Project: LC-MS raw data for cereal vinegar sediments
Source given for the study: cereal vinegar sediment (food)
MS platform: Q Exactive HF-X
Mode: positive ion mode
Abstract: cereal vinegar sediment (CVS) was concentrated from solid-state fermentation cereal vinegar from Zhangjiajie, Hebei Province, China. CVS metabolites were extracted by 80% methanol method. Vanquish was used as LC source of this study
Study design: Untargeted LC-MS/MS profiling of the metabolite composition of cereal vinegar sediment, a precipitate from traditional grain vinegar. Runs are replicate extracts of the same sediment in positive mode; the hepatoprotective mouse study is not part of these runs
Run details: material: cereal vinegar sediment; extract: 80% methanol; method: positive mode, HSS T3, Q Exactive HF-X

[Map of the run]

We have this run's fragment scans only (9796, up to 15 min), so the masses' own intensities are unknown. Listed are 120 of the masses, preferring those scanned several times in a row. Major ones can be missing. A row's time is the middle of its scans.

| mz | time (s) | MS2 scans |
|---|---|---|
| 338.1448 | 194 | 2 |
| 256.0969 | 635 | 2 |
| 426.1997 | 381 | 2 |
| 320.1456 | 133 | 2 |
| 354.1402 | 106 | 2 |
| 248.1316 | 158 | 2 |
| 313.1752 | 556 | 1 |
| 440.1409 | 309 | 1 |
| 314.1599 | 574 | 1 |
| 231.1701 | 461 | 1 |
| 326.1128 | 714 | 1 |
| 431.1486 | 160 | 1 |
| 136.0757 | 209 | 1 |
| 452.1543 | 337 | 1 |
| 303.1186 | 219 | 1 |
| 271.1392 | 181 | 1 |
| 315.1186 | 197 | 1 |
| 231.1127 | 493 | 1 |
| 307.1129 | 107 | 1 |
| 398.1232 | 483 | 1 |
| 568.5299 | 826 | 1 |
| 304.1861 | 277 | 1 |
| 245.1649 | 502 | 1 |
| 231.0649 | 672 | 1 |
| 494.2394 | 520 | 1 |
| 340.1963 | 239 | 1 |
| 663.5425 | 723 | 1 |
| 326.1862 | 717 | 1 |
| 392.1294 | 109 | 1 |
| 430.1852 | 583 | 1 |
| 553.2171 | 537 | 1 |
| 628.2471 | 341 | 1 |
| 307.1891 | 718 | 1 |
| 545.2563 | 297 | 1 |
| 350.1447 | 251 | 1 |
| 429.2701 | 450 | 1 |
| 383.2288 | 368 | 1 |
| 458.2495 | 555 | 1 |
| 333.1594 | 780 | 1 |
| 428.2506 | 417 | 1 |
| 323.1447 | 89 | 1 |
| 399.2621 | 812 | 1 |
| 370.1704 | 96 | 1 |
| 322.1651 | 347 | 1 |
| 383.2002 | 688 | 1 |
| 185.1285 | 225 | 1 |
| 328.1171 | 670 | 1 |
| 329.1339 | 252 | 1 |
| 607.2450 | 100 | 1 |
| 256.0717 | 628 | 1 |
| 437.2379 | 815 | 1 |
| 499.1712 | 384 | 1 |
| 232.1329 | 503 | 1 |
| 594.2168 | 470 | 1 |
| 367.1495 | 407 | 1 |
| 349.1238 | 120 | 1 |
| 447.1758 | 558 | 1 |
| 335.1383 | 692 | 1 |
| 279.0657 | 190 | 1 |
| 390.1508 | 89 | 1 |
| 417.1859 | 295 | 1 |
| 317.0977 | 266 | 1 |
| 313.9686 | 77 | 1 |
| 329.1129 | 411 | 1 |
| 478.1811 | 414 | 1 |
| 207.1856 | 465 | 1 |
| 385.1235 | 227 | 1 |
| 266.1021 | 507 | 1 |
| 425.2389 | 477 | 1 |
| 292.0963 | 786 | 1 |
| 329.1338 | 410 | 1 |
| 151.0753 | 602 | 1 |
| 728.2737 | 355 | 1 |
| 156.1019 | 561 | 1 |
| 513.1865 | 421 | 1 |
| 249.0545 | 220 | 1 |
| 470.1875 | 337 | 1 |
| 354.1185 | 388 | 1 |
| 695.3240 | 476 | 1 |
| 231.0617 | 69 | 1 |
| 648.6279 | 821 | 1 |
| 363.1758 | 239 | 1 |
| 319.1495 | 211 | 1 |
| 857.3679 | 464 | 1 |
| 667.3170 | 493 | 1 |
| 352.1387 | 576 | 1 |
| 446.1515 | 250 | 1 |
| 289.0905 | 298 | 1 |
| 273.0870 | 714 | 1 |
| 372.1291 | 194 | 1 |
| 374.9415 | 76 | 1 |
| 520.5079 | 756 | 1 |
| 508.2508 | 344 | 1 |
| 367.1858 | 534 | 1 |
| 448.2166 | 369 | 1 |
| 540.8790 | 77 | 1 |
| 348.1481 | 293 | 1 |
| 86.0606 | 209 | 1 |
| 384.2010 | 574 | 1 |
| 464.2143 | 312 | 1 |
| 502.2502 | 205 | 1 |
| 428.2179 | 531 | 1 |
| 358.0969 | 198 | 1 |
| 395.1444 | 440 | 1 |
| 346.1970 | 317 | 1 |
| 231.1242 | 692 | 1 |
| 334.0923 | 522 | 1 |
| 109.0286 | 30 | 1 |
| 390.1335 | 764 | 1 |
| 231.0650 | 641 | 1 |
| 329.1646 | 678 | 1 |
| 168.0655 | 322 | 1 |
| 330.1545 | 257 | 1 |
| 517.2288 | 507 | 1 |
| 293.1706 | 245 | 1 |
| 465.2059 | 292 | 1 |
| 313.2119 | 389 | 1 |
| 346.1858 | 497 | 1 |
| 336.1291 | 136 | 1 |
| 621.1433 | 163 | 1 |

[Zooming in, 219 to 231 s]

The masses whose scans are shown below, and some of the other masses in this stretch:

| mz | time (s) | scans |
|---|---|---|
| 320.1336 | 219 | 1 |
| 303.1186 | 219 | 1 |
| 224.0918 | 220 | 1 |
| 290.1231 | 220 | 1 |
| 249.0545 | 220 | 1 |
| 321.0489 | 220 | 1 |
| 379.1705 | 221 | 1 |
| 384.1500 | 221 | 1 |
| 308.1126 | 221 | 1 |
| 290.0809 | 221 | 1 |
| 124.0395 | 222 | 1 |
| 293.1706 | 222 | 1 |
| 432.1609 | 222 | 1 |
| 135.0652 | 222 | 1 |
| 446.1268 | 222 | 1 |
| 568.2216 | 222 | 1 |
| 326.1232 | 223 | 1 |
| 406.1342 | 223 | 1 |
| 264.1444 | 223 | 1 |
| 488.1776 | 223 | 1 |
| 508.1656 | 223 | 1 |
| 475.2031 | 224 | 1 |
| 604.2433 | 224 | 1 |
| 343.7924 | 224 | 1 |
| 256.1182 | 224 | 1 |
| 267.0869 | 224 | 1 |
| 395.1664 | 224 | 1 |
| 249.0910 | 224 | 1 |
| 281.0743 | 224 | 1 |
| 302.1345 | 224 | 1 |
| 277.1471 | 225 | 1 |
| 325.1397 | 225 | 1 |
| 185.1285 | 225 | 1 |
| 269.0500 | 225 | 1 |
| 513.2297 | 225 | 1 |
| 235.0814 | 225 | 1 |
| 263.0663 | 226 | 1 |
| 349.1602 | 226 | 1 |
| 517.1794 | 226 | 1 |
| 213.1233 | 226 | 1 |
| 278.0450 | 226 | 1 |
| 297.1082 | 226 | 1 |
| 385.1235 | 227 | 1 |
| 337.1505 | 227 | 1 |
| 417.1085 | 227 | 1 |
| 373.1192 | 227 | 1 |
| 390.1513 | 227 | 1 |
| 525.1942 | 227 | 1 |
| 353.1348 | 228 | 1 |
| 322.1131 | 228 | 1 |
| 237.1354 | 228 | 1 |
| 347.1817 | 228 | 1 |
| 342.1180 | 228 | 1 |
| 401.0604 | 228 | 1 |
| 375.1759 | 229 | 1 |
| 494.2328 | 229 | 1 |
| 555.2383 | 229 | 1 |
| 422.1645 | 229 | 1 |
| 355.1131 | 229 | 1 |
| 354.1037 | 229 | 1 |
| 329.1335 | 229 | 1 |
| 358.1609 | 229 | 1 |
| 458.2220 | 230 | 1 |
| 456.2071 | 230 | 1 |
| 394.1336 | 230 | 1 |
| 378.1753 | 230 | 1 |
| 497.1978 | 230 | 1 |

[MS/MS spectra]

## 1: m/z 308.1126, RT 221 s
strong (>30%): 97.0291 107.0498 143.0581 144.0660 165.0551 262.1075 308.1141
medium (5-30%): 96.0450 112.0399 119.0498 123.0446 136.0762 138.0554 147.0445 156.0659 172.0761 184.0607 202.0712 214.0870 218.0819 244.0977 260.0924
Composition C15H18NO6+; not identified further. Confidence 1.00. Likely class: Carboxylic acids and derivatives.
Assigned peaks:
96.0450 = C5H6NO+
97.0291 = C5H5O2+
107.0498 = C7H7O+
112.0399 = C5H6NO2+
119.0498 = C8H7O+
123.0446 = C7H7O2+
136.0762 = C8H10NO+
138.0554 = C7H8NO2+
144.0660 = C6H10NO3+
147.0445 = C9H7O2+
156.0659 = C7H10NO3+
165.0551 = C9H9O3+
172.0761 = C11H10NO+
184.0607 = C8H10NO4+
202.0712 = C8H12NO5+
214.0870 = C13H12NO2+ (loss of C2H6O4)
218.0819 = C12H12NO3+ (loss of C3H6O3)
244.0977 = C14H14NO3+ (loss of CH2O2 + H2O)
260.0924 = C14H14NO4+ (loss of CH4O2)
308.1141 = C15H18NO6+ precursor

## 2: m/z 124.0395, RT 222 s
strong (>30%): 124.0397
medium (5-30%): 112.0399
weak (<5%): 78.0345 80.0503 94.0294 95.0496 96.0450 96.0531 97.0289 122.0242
Composition C6H6NO2+; not identified further. Confidence 0.92.
Assigned peaks:
78.0345 = C5H4N+ (loss of CH2O2)
80.0503 = C5H6N+ (loss of CO2)
94.0294 = C5H4NO+ (loss of CH2O)
96.0450 = C5H6NO+ (loss of CO)
97.0289 = C5H5O2+ (loss of HCN)
124.0397 = C6H6NO2+ precursor
Structure candidates for C6H5NO2 [M+H]+, most likely first:
12% 5-hydroxypyridine-2-carbaldehyde, O=Cc1ccc(O)cn1
88% not listed

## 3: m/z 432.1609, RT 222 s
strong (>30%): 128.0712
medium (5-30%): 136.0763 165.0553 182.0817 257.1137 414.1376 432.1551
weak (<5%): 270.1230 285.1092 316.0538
Ion C17H26N3O10+, likely [M+H]+ of C17H25N3O10; structure open. Confidence 0.71.
Assigned peaks:
128.0712 = C6H10NO2+
136.0763 = C8H10NO+
165.0553 = C9H9O3+
182.0817 = C9H12NO3+
257.1137 = C11H17N2O5+
285.1092 = C12H17N2O6+

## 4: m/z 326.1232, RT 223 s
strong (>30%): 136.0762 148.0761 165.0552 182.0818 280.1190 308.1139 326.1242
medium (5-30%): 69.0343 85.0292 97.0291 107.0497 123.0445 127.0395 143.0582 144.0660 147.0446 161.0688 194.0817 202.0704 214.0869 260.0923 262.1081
Composition C15H20NO7+; not identified further. Confidence 1.00. Likely class: Carboxylic acids and derivatives.
Assigned peaks:
69.0343 = C4H5O+
85.0292 = C4H5O2+
97.0291 = C5H5O2+
107.0497 = C7H7O+
123.0445 = C7H7O2+
127.0395 = C6H7O3+
136.0762 = C8H10NO+
144.0660 = C6H10NO3+
147.0446 = C9H7O2+
148.0761 = C9H10NO+
165.0552 = C9H9O3+
182.0818 = C9H12NO3+
194.0817 = C10H12NO3+
214.0869 = C13H12NO2+
260.0923 = C14H14NO4+
262.1081 = C14H16NO4+ (loss of CH2O2 + H2O)
280.1190 = C14H18NO5+ (loss of CH2O2)
308.1139 = C15H18NO6+ (loss of H2O)
326.1242 = C15H20NO7+ precursor

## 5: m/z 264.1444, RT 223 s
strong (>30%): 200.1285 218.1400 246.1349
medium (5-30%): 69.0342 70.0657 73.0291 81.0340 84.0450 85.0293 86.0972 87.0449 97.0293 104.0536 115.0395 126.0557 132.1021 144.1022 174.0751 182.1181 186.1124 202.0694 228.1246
Ion C11H22NO6+, likely [M+H]+ of C11H21NO6; structure open. Confidence 0.92.
Assigned peaks:
69.0342 = C4H5O+
70.0657 = C4H8N+
73.0291 = C3H5O2+
81.0340 = C5H5O+
84.0450 = C4H6NO+
85.0293 = C4H5O2+
86.0972 = C5H12N+
87.0449 = C4H7O2+
97.0293 = C5H5O2+
115.0395 = C5H7O3+
126.0557 = C6H8NO2+
132.1021 = C6H14NO2+
144.1022 = C7H14NO2+
182.1181 = C10H16NO2+
186.1124 = C9H16NO3+ (loss of C2H6O3)
200.1285 = C10H18NO3+ (loss of CH2O2 + H2O)
218.1400 = C10H20NO4+ (loss of CH2O2)
228.1246 = C11H18NO4+ (loss of 2 H2O)
246.1349 = C11H20NO5+ (loss of H2O)
Structure candidates for C11H21NO6 [M+H]+, most likely first:
39% CC(C)CC(NCC(=O)C(O)C(O)CO)C(=O)O
61% not listed

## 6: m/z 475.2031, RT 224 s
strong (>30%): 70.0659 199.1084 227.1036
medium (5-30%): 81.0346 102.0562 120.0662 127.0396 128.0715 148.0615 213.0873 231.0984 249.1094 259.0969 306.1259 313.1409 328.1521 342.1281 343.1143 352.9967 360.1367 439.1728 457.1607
Ion C19H31N4O10+, likely [M+H]+ of C19H30N4O10; structure open. Confidence 0.95. Likely class: Polypeptides.
Assigned peaks:
70.0659 = C4H8N+
81.0346 = C5H5O+
102.0562 = C4H8NO2+
120.0662 = C4H10NO3+
127.0396 = C6H7O3+
128.0715 = C6H10NO2+
148.0615 = C5H10NO4+
199.1084 = C9H15N2O3+
213.0873 = C9H13N2O4+
227.1036 = C10H15N2O4+
231.0984 = C9H15N2O5+
249.1094 = C9H17N2O6+
259.0969 = C15H15O4+
313.1409 = C14H21N2O6+
328.1521 = C14H22N3O6+
343.1143 = C14H19N2O8+

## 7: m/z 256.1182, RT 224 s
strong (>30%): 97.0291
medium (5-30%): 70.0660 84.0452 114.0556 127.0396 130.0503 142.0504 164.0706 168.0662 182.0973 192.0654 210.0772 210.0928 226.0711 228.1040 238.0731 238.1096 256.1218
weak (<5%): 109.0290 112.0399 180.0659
Composition C12H18NO5+; not identified further. Confidence 0.98.
Assigned peaks:
70.0660 = C4H8N+
84.0452 = C4H6NO+
97.0291 = C5H5O2+
109.0290 = C6H5O2+
112.0399 = C5H6NO2+
114.0556 = C5H8NO2+
127.0396 = C6H7O3+
130.0503 = C5H8NO3+
142.0504 = C6H8NO3+
164.0706 = C9H10NO2+ (loss of C3H8O3)
168.0662 = C8H10NO3+ (loss of C4H8O2)
180.0659 = C9H10NO3+ (loss of C3H8O2)
192.0654 = C10H10NO3+
210.0772 = C10H12NO4+ (loss of C2H6O)
226.0711 = C10H12NO5+ (loss of C2H6)
256.1218 = C12H18NO5+ precursor

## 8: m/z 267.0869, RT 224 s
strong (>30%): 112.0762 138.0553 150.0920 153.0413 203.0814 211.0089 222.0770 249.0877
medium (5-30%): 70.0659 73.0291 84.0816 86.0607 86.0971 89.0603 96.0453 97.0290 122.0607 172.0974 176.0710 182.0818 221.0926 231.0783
Small ions: 138.0553 C7H8NO2+, 122.0607 C7H8NO+, 112.0762 C6H10NO+, 97.0290 C5H5O2+, 96.0453 C5H6NO+, 89.0603 C4H9O2+, 86.0971 C5H12N+, 86.0607 C4H8NO+, 84.0816 C5H10N+, 73.0291 C3H5O2+, 70.0659 C4H8N+.

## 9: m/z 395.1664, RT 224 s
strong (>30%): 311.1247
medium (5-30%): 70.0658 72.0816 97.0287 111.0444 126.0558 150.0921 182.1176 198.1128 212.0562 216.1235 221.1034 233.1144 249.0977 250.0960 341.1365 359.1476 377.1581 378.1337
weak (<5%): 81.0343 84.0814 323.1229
Ion C15H27N2O10+, likely [M+H]+ of C15H26N2O10; structure open. Confidence 0.88.
Assigned peaks:
70.0658 = C4H8N+
72.0816 = C4H10N+
81.0343 = C5H5O+
84.0814 = C5H10N+
97.0287 = C5H5O2+
111.0444 = C6H7O2+
126.0558 = C6H8NO2+
150.0921 = C9H12NO+
182.1176 = C10H16NO2+
198.1128 = C10H16NO3+
212.0562 = C9H10NO5+
216.1235 = C10H18NO4+
221.1034 = C9H17O6+
233.1144 = C9H17N2O5+
249.0977 = C10H17O7+
311.1247 = C14H19N2O6+
341.1365 = C15H21N2O7+ (loss of 3 H2O)
359.1476 = C15H23N2O8+ (loss of 2 H2O)
377.1581 = C15H25N2O9+ (loss of H2O)

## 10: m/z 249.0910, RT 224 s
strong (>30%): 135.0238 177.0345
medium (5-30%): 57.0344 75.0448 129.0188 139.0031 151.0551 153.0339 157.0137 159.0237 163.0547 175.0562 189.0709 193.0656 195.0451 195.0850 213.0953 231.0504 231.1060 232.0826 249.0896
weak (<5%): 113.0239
Ranked ion formulas (unconfirmed): C17H13O2+ 0.87. Assuming C17H13O2+: fragment formulas: 195.0451 C13H7O2+, 193.0656 C14H9O+, 189.0709 C15H9+, 163.0547 C13H7+, 151.0551 C12H7+, 57.0344 C3H5O+. Precursor loses C2H4O2 to 189.0709.

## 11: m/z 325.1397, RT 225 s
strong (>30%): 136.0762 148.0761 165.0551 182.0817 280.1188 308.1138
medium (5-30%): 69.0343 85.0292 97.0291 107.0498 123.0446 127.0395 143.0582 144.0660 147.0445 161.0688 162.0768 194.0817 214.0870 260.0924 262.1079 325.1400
Composition C15H21N2O6+; not identified further. Confidence 0.99. Likely class: Carboxylic acids and derivatives.
Assigned peaks:
69.0343 = C4H5O+
85.0292 = C4H5O2+
97.0291 = C5H5O2+
107.0498 = C7H7O+
123.0446 = C7H7O2+
127.0395 = C6H7O3+
136.0762 = C8H10NO+
144.0660 = C6H10NO3+
147.0445 = C9H7O2+
148.0761 = C9H10NO+
162.0768 = C6H12NO4+
165.0551 = C9H9O3+
182.0817 = C9H12NO3+
194.0817 = C10H12NO3+
214.0870 = C13H12NO2+
260.0924 = C14H14NO4+
262.1079 = C14H16NO4+ (loss of CH5NO2)
280.1188 = C14H18NO5+ (loss of CH3NO)
308.1138 = C15H18NO6+ (loss of NH3)
325.1400 = C15H21N2O6+ precursor

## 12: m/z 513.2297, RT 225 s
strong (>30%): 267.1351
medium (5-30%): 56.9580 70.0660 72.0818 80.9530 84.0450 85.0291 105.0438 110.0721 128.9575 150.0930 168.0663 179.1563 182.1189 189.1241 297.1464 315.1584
Precursor loses C12H20O10 to 189.1241. Small ions: 168.0663 C8H10NO3+, 110.0721 C5H8N3+, 85.0291 C4H5O2+, 84.0450 C4H6NO+, 70.0660 C4H8N+.

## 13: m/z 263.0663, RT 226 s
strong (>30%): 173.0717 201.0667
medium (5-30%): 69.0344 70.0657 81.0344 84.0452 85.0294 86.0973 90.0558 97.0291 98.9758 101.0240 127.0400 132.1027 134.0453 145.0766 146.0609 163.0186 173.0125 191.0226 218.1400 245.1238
Ion C12H11N2O5+, likely [M+H]+ of C12H10N2O5; structure open. Confidence 0.85.
Assigned peaks:
69.0344 = C4H5O+
81.0344 = C5H5O+
84.0452 = C4H6NO+
85.0294 = C4H5O2+
97.0291 = C5H5O2+
101.0240 = C4H5O3+
127.0400 = C6H7O3+
145.0766 = C9H9N2+
146.0609 = C9H8NO+
173.0717 = C10H9N2O+ (loss of C2H2O4)
201.0667 = C11H9N2O2+ (loss of CH2O3)

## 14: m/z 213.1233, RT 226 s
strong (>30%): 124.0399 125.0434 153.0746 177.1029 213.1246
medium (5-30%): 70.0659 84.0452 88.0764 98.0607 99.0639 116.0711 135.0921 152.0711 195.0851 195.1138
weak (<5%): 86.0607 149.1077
Tentative composition C10H17N2O3+. Confidence 0.57.
Assigned peaks:
70.0659 = C4H8N+
84.0452 = C4H6NO+
86.0607 = C4H8NO+
88.0764 = C4H10NO+
98.0607 = C5H8NO+
116.0711 = C5H10NO2+ (loss of C5H7NO)
124.0399 = C6H6NO2+ (loss of C4H11NO)
135.0921 = C8H11N2+ (loss of C2H6O3)
149.1077 = C9H13N2+ (loss of CH2O2 + H2O)
152.0711 = C8H10NO2+ (loss of C2H7NO)
177.1029 = C10H13N2O+ (loss of 2 H2O)
195.1138 = C10H15N2O2+ (loss of H2O)
213.1246 = C10H17N2O3+ precursor

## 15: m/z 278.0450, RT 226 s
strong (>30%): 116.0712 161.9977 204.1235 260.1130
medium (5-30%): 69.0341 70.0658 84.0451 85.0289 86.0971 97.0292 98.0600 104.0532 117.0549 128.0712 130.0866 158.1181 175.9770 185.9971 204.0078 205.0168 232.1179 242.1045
Small ions: 130.0866 C6H12NO2+, 128.0712 C6H10NO2+, 117.0549 C5H9O3+, 116.0712 C5H10NO2+, 97.0292 C5H5O2+, 86.0971 C5H12N+, 85.0289 C4H5O2+, 84.0451 C4H6NO+, 70.0658 C4H8N+, 69.0341 C4H5O+.

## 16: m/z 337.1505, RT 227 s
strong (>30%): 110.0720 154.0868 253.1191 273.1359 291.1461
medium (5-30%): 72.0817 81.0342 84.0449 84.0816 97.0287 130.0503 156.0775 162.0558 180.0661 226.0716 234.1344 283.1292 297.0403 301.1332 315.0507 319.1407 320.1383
Ranked ion formulas (unconfirmed): C15H21N4O5+ 0.82. Top candidate: [M+H]+ of C15H20N4O5. Assuming C15H21N4O5+: assigned ions: 319.1407 C15H19N4O4+, 291.1461 C14H19N4O3+, 283.1292 C13H19N2O5+, 273.1359 C14H17N4O2+, 253.1191 C12H17N2O4+, 226.0716 C10H12NO5+, 180.0661 C9H10NO3+, 162.0558 C9H8NO2+, 156.0775 C6H10N3O2+, 154.0868 C8H12NO2+, 130.0503 C5H8NO3+, 110.0720 C5H8N3+, 97.0287 C5H5O2+, 84.0816 C5H10N+, 84.0449 C4H6NO+, 81.0342 C5H5O+, 72.0817 C4H10N+. Precursor loses H2O to 319.1407, CH2O2 to 291.1461, CH2O2 + H2O to 273.1359.

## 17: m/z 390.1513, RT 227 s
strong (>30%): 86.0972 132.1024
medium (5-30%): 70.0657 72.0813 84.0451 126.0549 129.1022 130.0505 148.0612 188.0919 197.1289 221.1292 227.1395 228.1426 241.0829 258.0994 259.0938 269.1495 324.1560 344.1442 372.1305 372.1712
Ion C15H24N3O9+, likely [M+H]+ of C15H23N3O9; structure open. Confidence 0.79.
Assigned peaks:
70.0657 = C4H8N+
72.0813 = C4H10N+
84.0451 = C4H6NO+
86.0972 = C5H12N+
126.0549 = C6H8NO2+
129.1022 = C6H13N2O+
130.0505 = C5H8NO3+
132.1024 = C6H14NO2+
148.0612 = C5H10NO4+
188.0919 = C8H14NO4+
197.1289 = C10H17N2O2+
221.1292 = C12H17N2O2+
227.1395 = C11H19N2O3+
241.0829 = C10H13N2O5+
259.0938 = C10H15N2O6+

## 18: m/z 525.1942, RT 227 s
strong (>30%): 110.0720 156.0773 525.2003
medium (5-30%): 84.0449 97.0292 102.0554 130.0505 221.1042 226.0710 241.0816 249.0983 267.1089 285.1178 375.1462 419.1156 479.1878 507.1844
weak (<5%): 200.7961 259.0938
Composition C21H29N6O10+; not identified further. Confidence 0.98.
Assigned peaks:
84.0449 = C4H6NO+
97.0292 = C5H5O2+
102.0554 = C4H8NO2+
110.0720 = C5H8N3+
130.0505 = C5H8NO3+
156.0773 = C6H10N3O2+
221.1042 = C10H13N4O2+
259.0938 = C10H15N2O6+
267.1089 = C10H19O8+
507.1844 = C21H27N6O9+ (loss of H2O)
525.2003 = C21H29N6O10+ precursor

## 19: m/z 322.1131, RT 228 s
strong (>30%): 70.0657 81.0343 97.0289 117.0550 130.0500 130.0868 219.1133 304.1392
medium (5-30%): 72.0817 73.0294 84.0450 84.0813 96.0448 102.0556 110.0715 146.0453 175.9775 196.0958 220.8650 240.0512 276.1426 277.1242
Tentative composition C12H20NO9+. Confidence 0.81.
Assigned peaks:
70.0657 = C4H8N+
72.0817 = C4H10N+
73.0294 = C3H5O2+
81.0343 = C5H5O+
84.0450 = C4H6NO+
84.0813 = C5H10N+
96.0448 = C5H6NO+
97.0289 = C5H5O2+
102.0556 = C4H8NO2+
117.0550 = C5H9O3+
130.0500 = C5H8NO3+
130.0868 = C6H12NO2+
146.0453 = C5H8NO4+
240.0512 = C10H10NO6+

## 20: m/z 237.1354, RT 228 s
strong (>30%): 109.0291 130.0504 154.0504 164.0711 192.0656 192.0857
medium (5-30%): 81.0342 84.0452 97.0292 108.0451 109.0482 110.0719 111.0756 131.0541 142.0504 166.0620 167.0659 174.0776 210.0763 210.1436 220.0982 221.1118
Tentative composition C11H17N4O2+. A better scan would help confirm this.

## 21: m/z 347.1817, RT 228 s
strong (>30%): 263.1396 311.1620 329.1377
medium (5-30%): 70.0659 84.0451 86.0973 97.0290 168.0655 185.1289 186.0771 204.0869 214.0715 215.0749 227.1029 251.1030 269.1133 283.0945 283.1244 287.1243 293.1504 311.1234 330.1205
Tentative composition C15H27N2O7+. Confidence 0.56.
Assigned peaks:
70.0659 = C4H8N+
84.0451 = C4H6NO+
86.0973 = C5H12N+
97.0290 = C5H5O2+
168.0655 = C8H10NO3+
185.1289 = C9H17N2O2+
186.0771 = C8H12NO4+
204.0869 = C8H14NO5+
214.0715 = C9H12NO5+
227.1029 = C10H15N2O4+
251.1030 = C12H15N2O4+
263.1396 = C14H19N2O3+
287.1243 = C12H19N2O6+ (loss of C3H8O)
293.1504 = C15H21N2O4+ (loss of 3 H2O)
311.1620 = C15H23N2O5+ (loss of 2 H2O)

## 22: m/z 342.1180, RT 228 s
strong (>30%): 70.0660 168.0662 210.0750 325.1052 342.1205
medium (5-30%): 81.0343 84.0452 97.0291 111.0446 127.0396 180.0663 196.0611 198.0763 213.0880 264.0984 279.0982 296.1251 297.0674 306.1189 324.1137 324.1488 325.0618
Ranked ion formulas (unconfirmed): C15H20NO8+ 0.53. Assuming C15H20NO8+: assigned ions: 198.0763 C9H12NO4+, 196.0611 C9H10NO4+, 180.0663 C9H10NO3+, 168.0662 C8H10NO3+, 127.0396 C6H7O3+, 111.0446 C6H7O2+, 97.0291 C5H5O2+, 81.0343 C5H5O+. Precursor loses C6H10O4 to 196.0611, C6H10O5 to 180.0663.

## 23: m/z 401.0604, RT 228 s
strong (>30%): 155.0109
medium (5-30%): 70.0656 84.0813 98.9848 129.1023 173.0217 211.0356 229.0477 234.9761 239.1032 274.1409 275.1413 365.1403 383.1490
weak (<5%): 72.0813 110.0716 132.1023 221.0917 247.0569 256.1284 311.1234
Tentative composition C9H23O13P2+. This spectrum alone may not be enough to confirm it. Confidence 0.58.
Assigned peaks:
98.9848 = H4O4P+
155.0109 = C3H8O5P+
173.0217 = C3H10O6P+
229.0477 = C6H14O7P+
Structure candidates for C9H22O13P2 [M+H]+, most likely first:
33% bis(glycerophospho)glycerol, O=P(O)(OCC(O)CO)OCC(O)COP(=O)(O)OCC(O)CO
4% O=P(O)(OCC(O)CO)OP(=O)(OCC(O)CO)OCC(O)CO
63% not listed

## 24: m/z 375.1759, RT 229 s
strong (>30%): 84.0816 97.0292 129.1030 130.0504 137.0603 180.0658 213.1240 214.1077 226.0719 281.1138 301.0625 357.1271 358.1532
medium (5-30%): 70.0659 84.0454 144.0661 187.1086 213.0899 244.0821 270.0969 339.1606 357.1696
Tentative composition C16H27N2O8+. Confidence 0.56.
Assigned peaks:
70.0659 = C4H8N+
84.0454 = C4H6NO+
84.0816 = C5H10N+
97.0292 = C5H5O2+
129.1030 = C6H13N2O+
130.0504 = C5H8NO3+
137.0603 = C8H9O2+
144.0661 = C6H10NO3+
180.0658 = C9H10NO3+
187.1086 = C8H15N2O3+
213.1240 = C10H17N2O3+
214.1077 = C10H16NO4+
226.0719 = C10H12NO5+
244.0821 = C10H14NO6+
281.1138 = C13H17N2O5+

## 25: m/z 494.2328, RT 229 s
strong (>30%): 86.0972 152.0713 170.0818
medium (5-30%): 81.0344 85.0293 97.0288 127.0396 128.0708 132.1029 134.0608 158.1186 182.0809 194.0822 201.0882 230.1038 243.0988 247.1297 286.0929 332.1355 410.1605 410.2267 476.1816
Small ions: 170.0818 C8H12NO3+, 158.1186 C8H16NO2+, 152.0713 C8H10NO2+, 132.1029 C6H14NO2+, 128.0708 C6H10NO2+, 127.0396 C6H7O3+, 97.0288 C5H5O2+, 86.0972 C5H12N+, 85.0293 C4H5O2+, 81.0344 C5H5O+.

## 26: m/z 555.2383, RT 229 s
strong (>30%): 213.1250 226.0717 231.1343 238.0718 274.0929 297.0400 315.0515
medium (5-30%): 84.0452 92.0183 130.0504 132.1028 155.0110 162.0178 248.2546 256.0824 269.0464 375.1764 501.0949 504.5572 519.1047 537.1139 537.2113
Precursor loses C12H20O10 to 231.1343. Small ions: 132.1028 C6H14NO2+, 130.0504 C5H8NO3+, 84.0452 C4H6NO+.

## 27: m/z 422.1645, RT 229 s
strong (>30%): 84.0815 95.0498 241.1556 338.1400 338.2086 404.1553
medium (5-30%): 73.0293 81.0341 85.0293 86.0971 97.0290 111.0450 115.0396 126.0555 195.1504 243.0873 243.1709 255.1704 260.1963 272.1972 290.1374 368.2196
Precursor loses H2O to 404.1553. Small ions: 126.0555 C6H8NO2+, 115.0396 C5H7O3+, 111.0450 C6H7O2+, 97.0290 C5H5O2+, 95.0498 C6H7O+, 86.0971 C5H12N+, 85.0293 C4H5O2+, 84.0815 C5H10N+, 81.0341 C5H5O+, 73.0293 C3H5O2+.

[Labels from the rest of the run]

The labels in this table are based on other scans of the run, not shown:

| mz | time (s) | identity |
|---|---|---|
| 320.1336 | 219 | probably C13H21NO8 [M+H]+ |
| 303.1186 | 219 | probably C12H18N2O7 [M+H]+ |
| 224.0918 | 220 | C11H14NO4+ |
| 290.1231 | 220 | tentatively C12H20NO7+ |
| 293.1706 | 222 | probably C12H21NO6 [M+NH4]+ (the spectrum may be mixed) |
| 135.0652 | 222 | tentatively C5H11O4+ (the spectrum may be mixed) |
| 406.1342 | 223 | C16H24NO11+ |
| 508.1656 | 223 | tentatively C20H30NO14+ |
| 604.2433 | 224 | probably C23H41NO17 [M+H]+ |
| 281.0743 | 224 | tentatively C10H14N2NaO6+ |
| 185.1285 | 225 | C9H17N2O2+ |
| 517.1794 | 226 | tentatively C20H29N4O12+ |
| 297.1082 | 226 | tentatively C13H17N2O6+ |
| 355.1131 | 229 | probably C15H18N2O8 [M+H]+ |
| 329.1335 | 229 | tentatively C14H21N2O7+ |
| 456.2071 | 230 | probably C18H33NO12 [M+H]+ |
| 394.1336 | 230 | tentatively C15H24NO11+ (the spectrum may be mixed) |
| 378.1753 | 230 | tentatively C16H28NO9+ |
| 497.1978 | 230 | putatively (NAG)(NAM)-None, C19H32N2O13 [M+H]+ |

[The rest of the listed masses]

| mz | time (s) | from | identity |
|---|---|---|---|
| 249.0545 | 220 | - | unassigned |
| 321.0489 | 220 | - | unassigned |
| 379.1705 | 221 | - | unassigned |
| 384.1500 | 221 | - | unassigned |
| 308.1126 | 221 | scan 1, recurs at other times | C15H18NO6+ (perhaps background, or a peak's tail) |
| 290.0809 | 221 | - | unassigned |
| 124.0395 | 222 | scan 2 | C6H6NO2+ |
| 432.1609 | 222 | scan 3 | probably C17H25N3O10 [M+H]+ |
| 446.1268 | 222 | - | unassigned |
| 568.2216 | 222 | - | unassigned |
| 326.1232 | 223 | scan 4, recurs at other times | C15H20NO7+ (perhaps background, or a peak's tail) |
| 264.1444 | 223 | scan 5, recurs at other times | probably C11H21NO6 [M+H]+ (perhaps background, or a peak's tail) |
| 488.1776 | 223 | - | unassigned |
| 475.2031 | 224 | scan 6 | probably C19H30N4O10 [M+H]+ |
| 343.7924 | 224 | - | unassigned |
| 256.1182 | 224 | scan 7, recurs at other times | C12H18NO5+ (perhaps background, or a peak's tail) |
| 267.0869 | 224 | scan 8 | unassigned |
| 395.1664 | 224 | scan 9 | probably C15H26N2O10 [M+H]+ |
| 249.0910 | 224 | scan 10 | unassigned |
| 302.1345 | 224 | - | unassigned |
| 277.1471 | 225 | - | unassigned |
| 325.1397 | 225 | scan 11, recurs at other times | C15H21N2O6+ (perhaps background, or a peak's tail) |
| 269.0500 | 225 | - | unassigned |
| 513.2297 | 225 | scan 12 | unassigned |
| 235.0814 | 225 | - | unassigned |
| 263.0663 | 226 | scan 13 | probably C12H10N2O5 [M+H]+ |
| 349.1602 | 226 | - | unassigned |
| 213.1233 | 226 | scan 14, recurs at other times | tentatively C10H17N2O3+ (perhaps background, or a peak's tail) |
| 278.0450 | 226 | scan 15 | unassigned |
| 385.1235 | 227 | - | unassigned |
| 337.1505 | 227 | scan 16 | unassigned |
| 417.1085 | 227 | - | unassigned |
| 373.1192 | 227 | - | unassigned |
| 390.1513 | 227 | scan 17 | probably C15H23N3O9 [M+H]+ |
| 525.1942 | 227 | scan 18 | C21H29N6O10+ |
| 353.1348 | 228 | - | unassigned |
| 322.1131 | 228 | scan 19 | tentatively C12H20NO9+ |
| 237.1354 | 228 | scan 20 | tentatively C11H17N4O2+ |
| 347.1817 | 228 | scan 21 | tentatively C15H27N2O7+ |
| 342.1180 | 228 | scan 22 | unassigned |
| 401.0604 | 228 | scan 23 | tentatively C9H23O13P2+ |
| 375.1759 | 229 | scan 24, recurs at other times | tentatively C16H27N2O8+ (perhaps background, or a peak's tail) |
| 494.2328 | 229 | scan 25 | unassigned |
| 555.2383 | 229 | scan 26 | unassigned |
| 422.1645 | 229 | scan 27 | unassigned |
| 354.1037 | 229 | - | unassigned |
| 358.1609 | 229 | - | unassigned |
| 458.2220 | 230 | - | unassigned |